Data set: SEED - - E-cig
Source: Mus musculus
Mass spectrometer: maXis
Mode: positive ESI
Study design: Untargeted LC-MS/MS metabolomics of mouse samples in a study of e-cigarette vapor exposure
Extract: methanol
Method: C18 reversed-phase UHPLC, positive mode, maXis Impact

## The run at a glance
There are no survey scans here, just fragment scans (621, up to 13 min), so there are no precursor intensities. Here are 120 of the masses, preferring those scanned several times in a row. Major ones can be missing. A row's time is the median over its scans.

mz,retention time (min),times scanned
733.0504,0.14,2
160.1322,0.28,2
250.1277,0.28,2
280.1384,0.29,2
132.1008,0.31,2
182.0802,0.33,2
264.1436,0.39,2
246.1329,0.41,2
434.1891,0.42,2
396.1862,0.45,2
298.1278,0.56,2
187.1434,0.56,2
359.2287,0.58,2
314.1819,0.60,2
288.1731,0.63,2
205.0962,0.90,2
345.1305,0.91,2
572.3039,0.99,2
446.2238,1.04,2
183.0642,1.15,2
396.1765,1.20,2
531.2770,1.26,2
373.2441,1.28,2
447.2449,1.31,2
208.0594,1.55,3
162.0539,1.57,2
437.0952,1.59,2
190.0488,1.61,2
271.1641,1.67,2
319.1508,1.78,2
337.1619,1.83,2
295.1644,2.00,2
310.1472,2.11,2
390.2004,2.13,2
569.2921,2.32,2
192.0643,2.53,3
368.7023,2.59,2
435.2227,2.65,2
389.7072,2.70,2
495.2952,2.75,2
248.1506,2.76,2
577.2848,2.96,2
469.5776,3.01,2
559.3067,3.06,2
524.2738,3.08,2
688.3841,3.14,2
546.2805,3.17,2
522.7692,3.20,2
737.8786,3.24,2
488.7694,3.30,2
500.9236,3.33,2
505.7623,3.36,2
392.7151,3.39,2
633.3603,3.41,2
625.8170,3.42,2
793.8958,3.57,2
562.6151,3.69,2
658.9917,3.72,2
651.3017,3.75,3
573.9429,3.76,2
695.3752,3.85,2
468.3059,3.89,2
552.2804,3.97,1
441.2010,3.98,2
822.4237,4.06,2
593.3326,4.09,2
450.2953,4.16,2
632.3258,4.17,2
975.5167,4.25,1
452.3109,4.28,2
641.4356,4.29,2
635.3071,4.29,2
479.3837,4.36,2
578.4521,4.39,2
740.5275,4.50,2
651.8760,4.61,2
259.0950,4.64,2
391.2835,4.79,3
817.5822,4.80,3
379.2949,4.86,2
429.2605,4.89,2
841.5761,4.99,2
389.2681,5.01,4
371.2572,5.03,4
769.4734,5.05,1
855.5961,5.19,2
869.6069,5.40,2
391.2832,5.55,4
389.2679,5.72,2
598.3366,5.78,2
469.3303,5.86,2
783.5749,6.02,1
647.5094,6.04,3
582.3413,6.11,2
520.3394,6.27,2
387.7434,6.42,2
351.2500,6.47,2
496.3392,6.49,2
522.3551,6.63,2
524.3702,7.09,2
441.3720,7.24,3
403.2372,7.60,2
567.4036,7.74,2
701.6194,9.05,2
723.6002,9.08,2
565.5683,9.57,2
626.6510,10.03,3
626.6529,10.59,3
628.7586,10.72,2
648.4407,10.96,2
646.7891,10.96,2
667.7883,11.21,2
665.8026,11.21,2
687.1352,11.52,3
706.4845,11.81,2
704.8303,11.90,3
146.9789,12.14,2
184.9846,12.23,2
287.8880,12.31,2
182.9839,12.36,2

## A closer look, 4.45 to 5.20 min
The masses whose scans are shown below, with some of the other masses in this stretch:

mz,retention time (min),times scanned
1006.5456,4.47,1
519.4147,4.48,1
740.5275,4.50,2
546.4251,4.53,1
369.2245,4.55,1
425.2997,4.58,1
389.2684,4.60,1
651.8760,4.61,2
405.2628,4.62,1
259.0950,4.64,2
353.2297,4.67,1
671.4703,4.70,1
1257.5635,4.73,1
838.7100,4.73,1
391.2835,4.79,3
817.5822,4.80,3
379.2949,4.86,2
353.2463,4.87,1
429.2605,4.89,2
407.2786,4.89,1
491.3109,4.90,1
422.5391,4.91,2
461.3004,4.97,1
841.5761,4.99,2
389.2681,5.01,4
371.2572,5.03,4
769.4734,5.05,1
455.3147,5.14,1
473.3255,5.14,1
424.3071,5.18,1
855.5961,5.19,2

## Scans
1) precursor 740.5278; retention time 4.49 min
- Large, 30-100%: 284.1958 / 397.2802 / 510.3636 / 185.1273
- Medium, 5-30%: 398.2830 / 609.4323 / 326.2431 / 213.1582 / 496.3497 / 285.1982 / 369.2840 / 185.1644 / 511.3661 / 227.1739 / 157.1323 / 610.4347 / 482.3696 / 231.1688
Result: Likely formula C37H69N7O8 ([M+H]+, ion C37H70N7O8+). Likely class: Carboxylic acids and derivatives.
Assigned peaks:
m/z 510.3636 C26H48N5O5+
m/z 496.3497 C25H46N5O5+
m/z 482.3696 C25H48N5O4+
m/z 284.1958 C14H26N3O3+
m/z 231.1688 C11H23N2O3+
m/z 227.1739 C12H23N2O2+
m/z 213.1582 C11H21N2O2+
m/z 185.1644 C10H21N2O+
m/z 185.1273 C9H17N2O2+
m/z 157.1323 C8H17N2O+

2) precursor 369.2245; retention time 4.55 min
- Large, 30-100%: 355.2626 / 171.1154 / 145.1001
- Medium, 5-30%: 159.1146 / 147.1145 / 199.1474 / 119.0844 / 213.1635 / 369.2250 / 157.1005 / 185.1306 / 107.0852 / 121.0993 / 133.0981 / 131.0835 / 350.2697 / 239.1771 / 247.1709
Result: Ion formula probably C18H34NaO6+. The call may need more than this one scan.
Assigned peaks:
m/z 369.2250 C18H34NaO6+ precursor
m/z 213.1635 C16H21+
m/z 199.1474 C15H19+
m/z 185.1306 C14H17+
m/z 171.1154 C13H15+
m/z 159.1146 C12H15+
m/z 157.1005 C12H13+
m/z 145.1001 C11H13+
m/z 121.0993 C9H13+
m/z 119.0844 C9H11+
m/z 107.0852 C8H11+

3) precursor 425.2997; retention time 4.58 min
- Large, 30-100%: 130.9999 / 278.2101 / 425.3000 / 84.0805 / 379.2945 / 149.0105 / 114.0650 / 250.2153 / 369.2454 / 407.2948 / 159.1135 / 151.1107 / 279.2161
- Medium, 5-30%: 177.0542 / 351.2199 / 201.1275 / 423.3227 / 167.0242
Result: Precursor loses CH2O2 to 379.2945. Fragments with one fitting formula: 84.0805 C5H10N+. Often a marker: 84.0805 (lysine or pipecolate immonium); isomers are possible. No formula scored well. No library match.

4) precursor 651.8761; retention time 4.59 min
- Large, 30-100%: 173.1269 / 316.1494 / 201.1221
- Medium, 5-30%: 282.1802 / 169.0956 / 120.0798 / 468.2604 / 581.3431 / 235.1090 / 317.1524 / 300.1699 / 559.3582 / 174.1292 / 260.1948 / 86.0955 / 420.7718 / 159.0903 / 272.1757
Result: Fragments with one fitting formula: 120.0798 C8H10N+, 86.0955 C5H12N+. No formula scored well. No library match.

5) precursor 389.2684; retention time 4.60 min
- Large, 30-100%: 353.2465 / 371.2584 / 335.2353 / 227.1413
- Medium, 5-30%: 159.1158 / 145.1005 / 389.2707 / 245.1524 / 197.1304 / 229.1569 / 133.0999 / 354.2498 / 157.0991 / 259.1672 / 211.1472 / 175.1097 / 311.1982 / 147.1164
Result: [M+H-H2O]+ of C24H38O5; best candidate, uncertain: 7-Ketodeoxycholic acid, CC(CCC(=O)O)C1CCC2C3C(=O)CC4CC(O)CCC4(C)C3CC(O)C12C.
Assigned peaks:
m/z 371.2584 C24H35O3+ (H2O lost)
m/z 353.2465 C24H33O2+ (2 H2O lost)
m/z 335.2353 C24H31O+ (3 H2O lost)
m/z 311.1982 C21H27O2+
m/z 259.1672 C17H23O2+ (C7H14O2 lost)
m/z 245.1524 C16H21O2+ (C8H16O2 lost)
m/z 229.1569 C16H21O+ (C8H16O3 lost)
m/z 227.1413 C16H19O+ (C8H18O3 lost)
m/z 211.1472 C16H19+ (C8H18O4 lost)
m/z 197.1304 C15H17+ (C9H20O4 lost)
m/z 175.1097 C12H15O+
m/z 159.1158 C12H15+
m/z 157.0991 C12H13+
m/z 147.1164 C11H15+
m/z 145.1005 C11H13+
m/z 133.0999 C10H13+
Ranked candidates:
7-Ketodeoxycholic acid, CC(CCC(=O)O)C1CCC2C3C(=O)CC4CC(O)CCC4(C)C3CC(O)C12C as [M+H-H2O]+, p=0.68
CC(CCC(=O)O)C1CCC2C3=CCC4CC(O)CCC4(C)C3=CC(O)C21C as [M+H]+, p=0.04
something else, p=0.28

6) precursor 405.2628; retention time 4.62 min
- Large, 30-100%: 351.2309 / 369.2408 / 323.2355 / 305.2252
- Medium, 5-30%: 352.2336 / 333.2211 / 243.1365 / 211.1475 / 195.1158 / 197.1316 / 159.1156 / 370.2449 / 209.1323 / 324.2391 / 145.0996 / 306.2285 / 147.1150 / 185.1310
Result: Level 2: 3a-7,12-diketo-cholanic-acid | C24H36O5 | [M+H]+ | CC(CCC(=O)O)C1CCC2C3C(=O)CC4CC(O)CCC4(C)C3CC(=O)C12C.
Assigned peaks:
m/z 369.2408 C24H33O3+ (2 H2O lost)
m/z 351.2309 C24H31O2+ (3 H2O lost)
m/z 333.2211 C24H29O+
m/z 323.2355 C23H31O+
m/z 305.2252 C23H29+
m/z 243.1365 C16H19O2+ (C8H18O3 lost)
m/z 211.1475 C16H19+ (C8H18O5 lost)
m/z 209.1323 C16H17+
m/z 197.1316 C15H17+
m/z 195.1158 C15H15+
m/z 185.1310 C14H17+
m/z 159.1156 C12H15+
m/z 147.1150 C11H15+
m/z 145.0996 C11H13+

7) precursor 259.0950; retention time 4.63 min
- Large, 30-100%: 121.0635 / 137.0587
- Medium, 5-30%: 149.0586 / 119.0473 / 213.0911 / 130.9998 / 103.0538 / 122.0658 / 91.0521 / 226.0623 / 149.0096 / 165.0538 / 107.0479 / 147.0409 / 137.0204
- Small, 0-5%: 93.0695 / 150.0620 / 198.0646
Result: C15H14O4, seen as [M+H]+; assigned to O-Desmethylangolensin, CC(C(=O)c1ccc(O)cc1O)c1ccc(O)cc1.
Assigned peaks:
m/z 213.0911 C14H13O2+ (CH2O2 lost)
m/z 165.0538 C9H9O3+ from *C(C)C(=O)c1ccc(O)cc1O
m/z 149.0586 C9H9O2+ from *C(=O)C(C)c1ccc(O)cc1
m/z 137.0587 C8H9O2+ (C7H6O2 lost)
m/z 121.0635 C8H9O+ from *C(C)c1ccc(O)cc1
m/z 119.0473 C8H7O+ (C7H8O3 lost)
m/z 107.0479 C7H7O+ (C8H8O3 lost)
m/z 103.0538 C8H7+ (C7H8O4 lost)
m/z 93.0695 C7H9+ (C8H6O4 lost)
m/z 91.0521 C7H7+ benzyl/tropylium
Ranked candidates for C15H14O4 [M+H]+:
O-Desmethylangolensin, CC(C(=O)c1ccc(O)cc1O)c1ccc(O)cc1, p=0.91
something else, p=0.09

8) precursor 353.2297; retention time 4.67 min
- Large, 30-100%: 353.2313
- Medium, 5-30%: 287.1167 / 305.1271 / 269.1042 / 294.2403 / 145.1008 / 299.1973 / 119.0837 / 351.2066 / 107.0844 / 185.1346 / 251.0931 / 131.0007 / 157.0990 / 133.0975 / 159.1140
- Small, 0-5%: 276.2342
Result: Precursor loses 3 H2O to 299.1973. Fragments with one fitting formula: 145.1008 C11H13+. No formula scored well. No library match.

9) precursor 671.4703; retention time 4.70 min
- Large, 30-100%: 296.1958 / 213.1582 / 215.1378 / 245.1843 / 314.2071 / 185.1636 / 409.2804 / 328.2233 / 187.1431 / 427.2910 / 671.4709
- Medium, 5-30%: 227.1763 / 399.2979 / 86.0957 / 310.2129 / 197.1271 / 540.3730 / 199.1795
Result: Ion formula probably C33H63N6O8+.
Assigned peaks:
m/z 671.4709 C33H63N6O8+ precursor
m/z 427.2910 C21H39N4O5+
m/z 409.2804 C21H37N4O4+
m/z 310.2129 C21H28NO+
m/z 245.1843 C12H25N2O3+
m/z 227.1763 C17H23+
m/z 215.1378 C10H19N2O3+
m/z 213.1582 C11H21N2O2+
m/z 199.1795 C11H23N2O+
m/z 197.1271 C10H17N2O2+
m/z 187.1431 C9H19N2O2+
m/z 185.1636 C10H21N2O+
m/z 86.0957 C5H12N+

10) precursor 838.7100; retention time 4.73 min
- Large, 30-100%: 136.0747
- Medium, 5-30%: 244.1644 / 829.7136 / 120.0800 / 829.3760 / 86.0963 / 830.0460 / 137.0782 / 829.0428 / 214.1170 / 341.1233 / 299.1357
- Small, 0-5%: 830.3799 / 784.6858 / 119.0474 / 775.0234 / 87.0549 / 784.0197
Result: Fragments with one fitting formula: 120.0800 C8H10N+, 86.0963 C5H12N+. No formula scored well. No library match.

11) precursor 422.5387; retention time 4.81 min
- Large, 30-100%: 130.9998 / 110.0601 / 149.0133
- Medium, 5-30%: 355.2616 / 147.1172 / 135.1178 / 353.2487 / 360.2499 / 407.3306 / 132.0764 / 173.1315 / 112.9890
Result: Fragments with one fitting formula: 173.1315 C13H17+, 110.0601 C6H8NO+. No formula scored well. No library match.

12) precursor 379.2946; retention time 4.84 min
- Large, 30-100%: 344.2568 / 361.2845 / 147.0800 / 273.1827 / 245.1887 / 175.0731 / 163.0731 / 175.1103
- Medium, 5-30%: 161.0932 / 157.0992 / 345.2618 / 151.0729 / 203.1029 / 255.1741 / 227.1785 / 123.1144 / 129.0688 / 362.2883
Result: Likely formula C22H38N2O3 ([M+H]+, ion C22H39N2O3+).
Assigned peaks:
m/z 361.2845 C22H37N2O2+ (H2O lost)
m/z 344.2568 C22H34NO2+ (H2O + NH3 lost)
m/z 245.1887 C17H25O+ (C5H14N2O2 lost)
m/z 175.1103 C12H15O+
m/z 175.0731 C11H11O2+
m/z 163.0731 C10H11O2+
m/z 157.0992 C12H13+
m/z 151.0729 C9H11O2+
m/z 147.0800 C10H11O+
m/z 129.0688 C10H9+
m/z 123.1144 C9H15+

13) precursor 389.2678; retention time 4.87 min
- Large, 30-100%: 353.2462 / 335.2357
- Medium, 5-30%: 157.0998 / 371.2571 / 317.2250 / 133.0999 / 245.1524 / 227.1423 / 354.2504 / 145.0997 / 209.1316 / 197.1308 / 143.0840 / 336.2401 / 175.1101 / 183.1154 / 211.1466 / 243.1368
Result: [M+H-2H2O]+ of 3alpha,6beta,7beta,12alpha-Tetrahydroxy-5beta-cholan-24-oic Acid (C24H40O6); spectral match. CC(CCC(=O)O)C1CCC2C3C(O)C(O)C4CC(O)CCC4(C)C3CC(O)C12C Ambiguous: 1beta-Hydroxycholic acid (CC(CCC(=O)O)C1CCC2C3C(O)CC4CC(O)CC(O)C4(C)C3CC(O)C12C) fits too.
Assigned peaks:
m/z 371.2571 C24H35O3+ (H2O lost)
m/z 353.2462 C24H33O2+ (2 H2O lost)
m/z 335.2357 C24H31O+ (3 H2O lost)
m/z 317.2250 C24H29+
m/z 245.1524 C16H21O2+ (C8H16O2 lost)
m/z 227.1423 C16H19O+ (C8H18O3 lost)
m/z 211.1466 C16H19+ (C8H18O4 lost)
m/z 209.1316 C16H17+
m/z 197.1308 C15H17+ (C9H20O4 lost)
m/z 183.1154 C14H15+
m/z 175.1101 C12H15O+
m/z 157.0998 C12H13+
m/z 145.0997 C11H13+
m/z 143.0840 C11H11+
m/z 133.0999 C10H13+

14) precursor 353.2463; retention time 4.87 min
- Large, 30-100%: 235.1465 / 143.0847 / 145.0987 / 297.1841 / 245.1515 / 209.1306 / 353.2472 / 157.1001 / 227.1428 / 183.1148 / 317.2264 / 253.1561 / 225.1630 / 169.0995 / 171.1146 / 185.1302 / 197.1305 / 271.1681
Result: Composition C24H33O2+; not identified further. May be an in-source fragment.
Assigned peaks:
m/z 353.2472 C24H33O2+ precursor
m/z 317.2264 C24H29+ (2 H2O lost)
m/z 297.1841 C20H25O2+ (C4H8 lost)
m/z 271.1681 C18H23O2+ (C6H10 lost)
m/z 253.1561 C18H21O+ (C6H12O lost)
m/z 245.1515 C16H21O2+ (C8H12 lost)
m/z 235.1465 C18H19+ (C6H14O2 lost)
m/z 227.1428 C16H19O+ (C8H14O lost)
m/z 225.1630 C17H21+ (C7H12O2 lost)
m/z 209.1306 C16H17+ (C8H16O2 lost)
m/z 197.1305 C15H17+ (C9H16O2 lost)
m/z 185.1302 C14H17+ (C10H16O2 lost)
m/z 183.1148 C14H15+ (C10H18O2 lost)
m/z 171.1146 C13H15+ (C11H18O2 lost)
m/z 169.0995 C13H13+ (C11H20O2 lost)
m/z 157.1001 C12H13+ (C12H20O2 lost)
m/z 145.0987 C11H13+
m/z 143.0847 C11H11+

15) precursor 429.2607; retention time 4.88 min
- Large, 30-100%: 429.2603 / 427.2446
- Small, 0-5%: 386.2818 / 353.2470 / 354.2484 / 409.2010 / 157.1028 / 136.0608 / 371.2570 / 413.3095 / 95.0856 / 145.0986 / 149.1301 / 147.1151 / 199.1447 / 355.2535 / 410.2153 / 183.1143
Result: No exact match. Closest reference: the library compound, CC(CCC(=O)O)C1C(O)CC2C3C(O)CC4CC(O)CCC4(C)C3CCC21C ([M+Na]+ 431.2768), shifted by -2.0157 (-H2). (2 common, 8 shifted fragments) That gives C24H38O5 ([M+Na]+). The formula is firmer than the structure.
Assigned peaks:
m/z 429.2603 C24H38NaO5+ precursor
m/z 353.2470 C24H33O2+
m/z 147.1151 C11H15+

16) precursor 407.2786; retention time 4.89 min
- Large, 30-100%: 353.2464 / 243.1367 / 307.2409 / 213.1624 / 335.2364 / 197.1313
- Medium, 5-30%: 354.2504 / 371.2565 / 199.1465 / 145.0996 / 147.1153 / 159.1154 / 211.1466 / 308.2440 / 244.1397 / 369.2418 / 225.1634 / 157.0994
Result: Comes out with scan 15, and together they fit one molecule, C24H38O5, as [M+Na]+ there and [M+H]+ here. [M+H]+, C24H38O5, CC(CCC(=O)O)C1CCC2C3C(O)CC4CC(O)CCC4(C)C3CC(=O)C12C, 3-alpha-7-beta-12-keto [level 2].
Assigned peaks:
m/z 371.2565 C24H35O3+ (2 H2O lost)
m/z 353.2464 C24H33O2+ (3 H2O lost)
m/z 335.2364 C24H31O+
m/z 307.2409 C23H31+
m/z 213.1624 C16H21+ (C8H18O5 lost)
m/z 211.1466 C16H19+
m/z 199.1465 C15H19+
m/z 197.1313 C15H17+
m/z 159.1154 C12H15+
m/z 157.0994 C12H13+
m/z 147.1153 C11H15+
m/z 145.0996 C11H13+

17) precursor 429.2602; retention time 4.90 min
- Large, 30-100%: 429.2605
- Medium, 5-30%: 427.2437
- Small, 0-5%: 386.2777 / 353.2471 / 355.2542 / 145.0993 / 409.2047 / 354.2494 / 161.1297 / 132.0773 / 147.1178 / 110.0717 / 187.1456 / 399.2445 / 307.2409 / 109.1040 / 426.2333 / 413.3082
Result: Appears at about the same time as scan 16, and together they fit one molecule, C24H38O5, as [M+H]+ there and [M+Na]+ here. That would make the ion C24H38NaO5+.

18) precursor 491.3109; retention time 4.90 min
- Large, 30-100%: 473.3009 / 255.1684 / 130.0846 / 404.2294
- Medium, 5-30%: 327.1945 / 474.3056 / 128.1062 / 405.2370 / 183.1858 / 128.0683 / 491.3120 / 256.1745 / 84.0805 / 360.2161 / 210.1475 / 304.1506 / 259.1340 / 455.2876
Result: Precursor loses H2O to 473.3009, 2 H2O to 455.2876. Formula candidates: C27H43N2O6+ 0.78. The first would be C27H42N2O6 as [M+H]+. Under C27H43N2O6+: fragments: 473.3009 C27H41N2O5+, 455.2876 C27H39N2O4+, 327.1945 C21H27O3+, 304.1506 C17H22NO4+, 255.1684 C13H23N2O3+, 210.1475 C12H20NO2+, 130.0846 C6H12NO2+, 128.1062 C7H14NO+, 128.0683 C6H10NO2+, 84.0805 C5H10N+. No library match.

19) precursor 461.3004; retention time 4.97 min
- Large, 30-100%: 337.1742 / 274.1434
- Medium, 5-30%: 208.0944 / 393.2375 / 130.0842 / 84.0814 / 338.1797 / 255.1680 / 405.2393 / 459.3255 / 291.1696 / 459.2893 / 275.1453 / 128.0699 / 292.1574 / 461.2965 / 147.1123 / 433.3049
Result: Precursor loses C5H8 to 393.2375. Fragments with one fitting formula: 84.0814 C5H10N+. Often a marker: 84.0814 (lysine or pipecolate immonium); isomers are possible. Formula candidates: C26H41N2O5+ 0.28. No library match.

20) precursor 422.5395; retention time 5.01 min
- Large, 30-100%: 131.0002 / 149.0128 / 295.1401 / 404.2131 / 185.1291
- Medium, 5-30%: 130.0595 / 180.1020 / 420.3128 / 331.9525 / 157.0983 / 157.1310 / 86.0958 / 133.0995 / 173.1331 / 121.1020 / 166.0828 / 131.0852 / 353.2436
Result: Fragments with one fitting formula: 131.0852 C10H11+, 86.0958 C5H12N+. Often a marker: 86.0958 (leucine or isoleucine immonium); isomers are possible. No formula scored well. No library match.

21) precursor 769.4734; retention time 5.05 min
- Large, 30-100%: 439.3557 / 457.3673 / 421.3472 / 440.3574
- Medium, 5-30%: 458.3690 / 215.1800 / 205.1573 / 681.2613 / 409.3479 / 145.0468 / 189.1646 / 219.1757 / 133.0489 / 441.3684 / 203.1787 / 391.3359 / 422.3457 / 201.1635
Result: Likely formula C41H68O13 ([M+H]+, ion C41H69O13+).
Assigned peaks:
m/z 457.3673 C30H49O3+
m/z 441.3684 C30H49O2+
m/z 439.3557 C30H47O2+
m/z 421.3472 C23H49O6+
m/z 205.1573 C14H21O+
m/z 203.1787 C15H23+
m/z 201.1635 C15H21+
m/z 133.0489 C5H9O4+

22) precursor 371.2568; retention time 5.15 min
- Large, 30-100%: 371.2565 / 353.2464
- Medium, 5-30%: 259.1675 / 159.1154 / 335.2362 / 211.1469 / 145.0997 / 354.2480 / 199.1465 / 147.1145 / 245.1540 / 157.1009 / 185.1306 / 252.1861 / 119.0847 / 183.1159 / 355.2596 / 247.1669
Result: Composition C24H35O3+; not identified further. May be an in-source fragment.
Assigned peaks:
m/z 371.2565 C24H35O3+ precursor
m/z 353.2464 C24H33O2+ (H2O lost)
m/z 335.2362 C24H31O+ (2 H2O lost)
m/z 259.1675 C17H23O2+ (C7H12O lost)
m/z 247.1669 C16H23O2+ (C8H12O lost)
m/z 211.1469 C16H19+ (C8H16O3 lost)
m/z 199.1465 C15H19+ (C9H16O3 lost)
m/z 185.1306 C14H17+ (C10H18O3 lost)
m/z 183.1159 C14H15+ (C10H20O3 lost)
m/z 159.1154 C12H15+
m/z 157.1009 C12H13+
m/z 147.1145 C11H15+
m/z 145.0997 C11H13+
m/z 119.0847 C9H11+

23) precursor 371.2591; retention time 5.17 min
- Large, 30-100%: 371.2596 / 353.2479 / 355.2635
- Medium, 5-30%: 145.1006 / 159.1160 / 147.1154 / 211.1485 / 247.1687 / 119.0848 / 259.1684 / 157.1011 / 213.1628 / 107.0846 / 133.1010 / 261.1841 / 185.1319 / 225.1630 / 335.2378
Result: Precursor loses H2O to 353.2479, 2 H2O to 335.2378. Fragments with one fitting formula: 159.1160 C12H15+, 147.1154 C11H15+, 145.1006 C11H13+, 133.1010 C10H13+, 119.0848 C9H11+, 107.0846 C8H11+. Formula candidates: C21H39O3S+ 0.29. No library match.

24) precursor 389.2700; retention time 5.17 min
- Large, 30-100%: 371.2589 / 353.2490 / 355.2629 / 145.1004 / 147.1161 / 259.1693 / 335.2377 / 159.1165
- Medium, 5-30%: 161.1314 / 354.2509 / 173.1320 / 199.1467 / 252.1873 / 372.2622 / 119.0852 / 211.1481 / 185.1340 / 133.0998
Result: Composition C24H37O4+; not identified further.
Assigned peaks:
m/z 259.1693 C17H23O2+ (C7H14O2 lost)
m/z 211.1481 C16H19+ (C8H18O4 lost)
m/z 199.1467 C15H19+ (C9H18O4 lost)
m/z 173.1320 C13H17+
m/z 161.1314 C12H17+
m/z 159.1165 C12H15+
m/z 147.1161 C11H15+
m/z 145.1004 C11H13+
m/z 133.0998 C10H13+
m/z 119.0852 C9H11+

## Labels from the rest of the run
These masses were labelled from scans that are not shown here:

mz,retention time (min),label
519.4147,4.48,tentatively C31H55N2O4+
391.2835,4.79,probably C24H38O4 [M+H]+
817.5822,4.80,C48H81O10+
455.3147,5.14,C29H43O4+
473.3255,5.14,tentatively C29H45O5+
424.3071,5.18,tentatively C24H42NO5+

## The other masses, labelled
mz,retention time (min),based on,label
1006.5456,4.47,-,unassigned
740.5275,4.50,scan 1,probably C37H69N7O8 [M+H]+
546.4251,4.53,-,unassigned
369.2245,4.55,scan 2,tentatively C18H34NaO6+
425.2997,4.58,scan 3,unassigned
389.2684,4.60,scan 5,"tentatively 7-Ketodeoxycholic acid, C24H38O5 [M+H-H2O]+"
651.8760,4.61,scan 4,unassigned
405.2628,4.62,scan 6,"putatively 3a-7,12-diketo-cholanic-acid, C24H36O5 [M+H]+"
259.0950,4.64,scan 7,"O-Desmethylangolensin, C15H14O4 [M+H]+"
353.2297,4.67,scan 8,unassigned
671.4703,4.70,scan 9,tentatively C33H63N6O8+
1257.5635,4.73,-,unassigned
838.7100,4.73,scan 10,unassigned
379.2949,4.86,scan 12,probably C22H38N2O3 [M+H]+
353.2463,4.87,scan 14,C24H33O2+
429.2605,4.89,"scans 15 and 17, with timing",probably [M+Na]+ of the molecule that gives 407.2786 (putatively 3-alpha-7-beta-12-keto)
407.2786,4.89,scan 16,"putatively 3-alpha-7-beta-12-keto, C24H38O5 [M+H]+"
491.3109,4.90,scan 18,unassigned
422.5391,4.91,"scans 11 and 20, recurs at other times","unassigned (perhaps background, or a peak's tail)"
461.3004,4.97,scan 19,unassigned
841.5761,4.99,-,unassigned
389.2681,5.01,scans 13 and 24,"putatively 3alpha,6beta,7beta,12alpha-Tetrahydroxy-5beta-cholan-24-oic Acid or an isomer, C24H40O6 [M+H-2H2O]+"
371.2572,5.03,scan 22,C24H35O3+
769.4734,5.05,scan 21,probably C41H68O13 [M+H]+
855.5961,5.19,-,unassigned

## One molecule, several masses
- At 4.89 min, 2 masses probably come from one molecule, putatively 3-alpha-7-beta-12-keto (C24H38O5): 407.2786 [M+H]+ and 429.2605 [M+Na]+.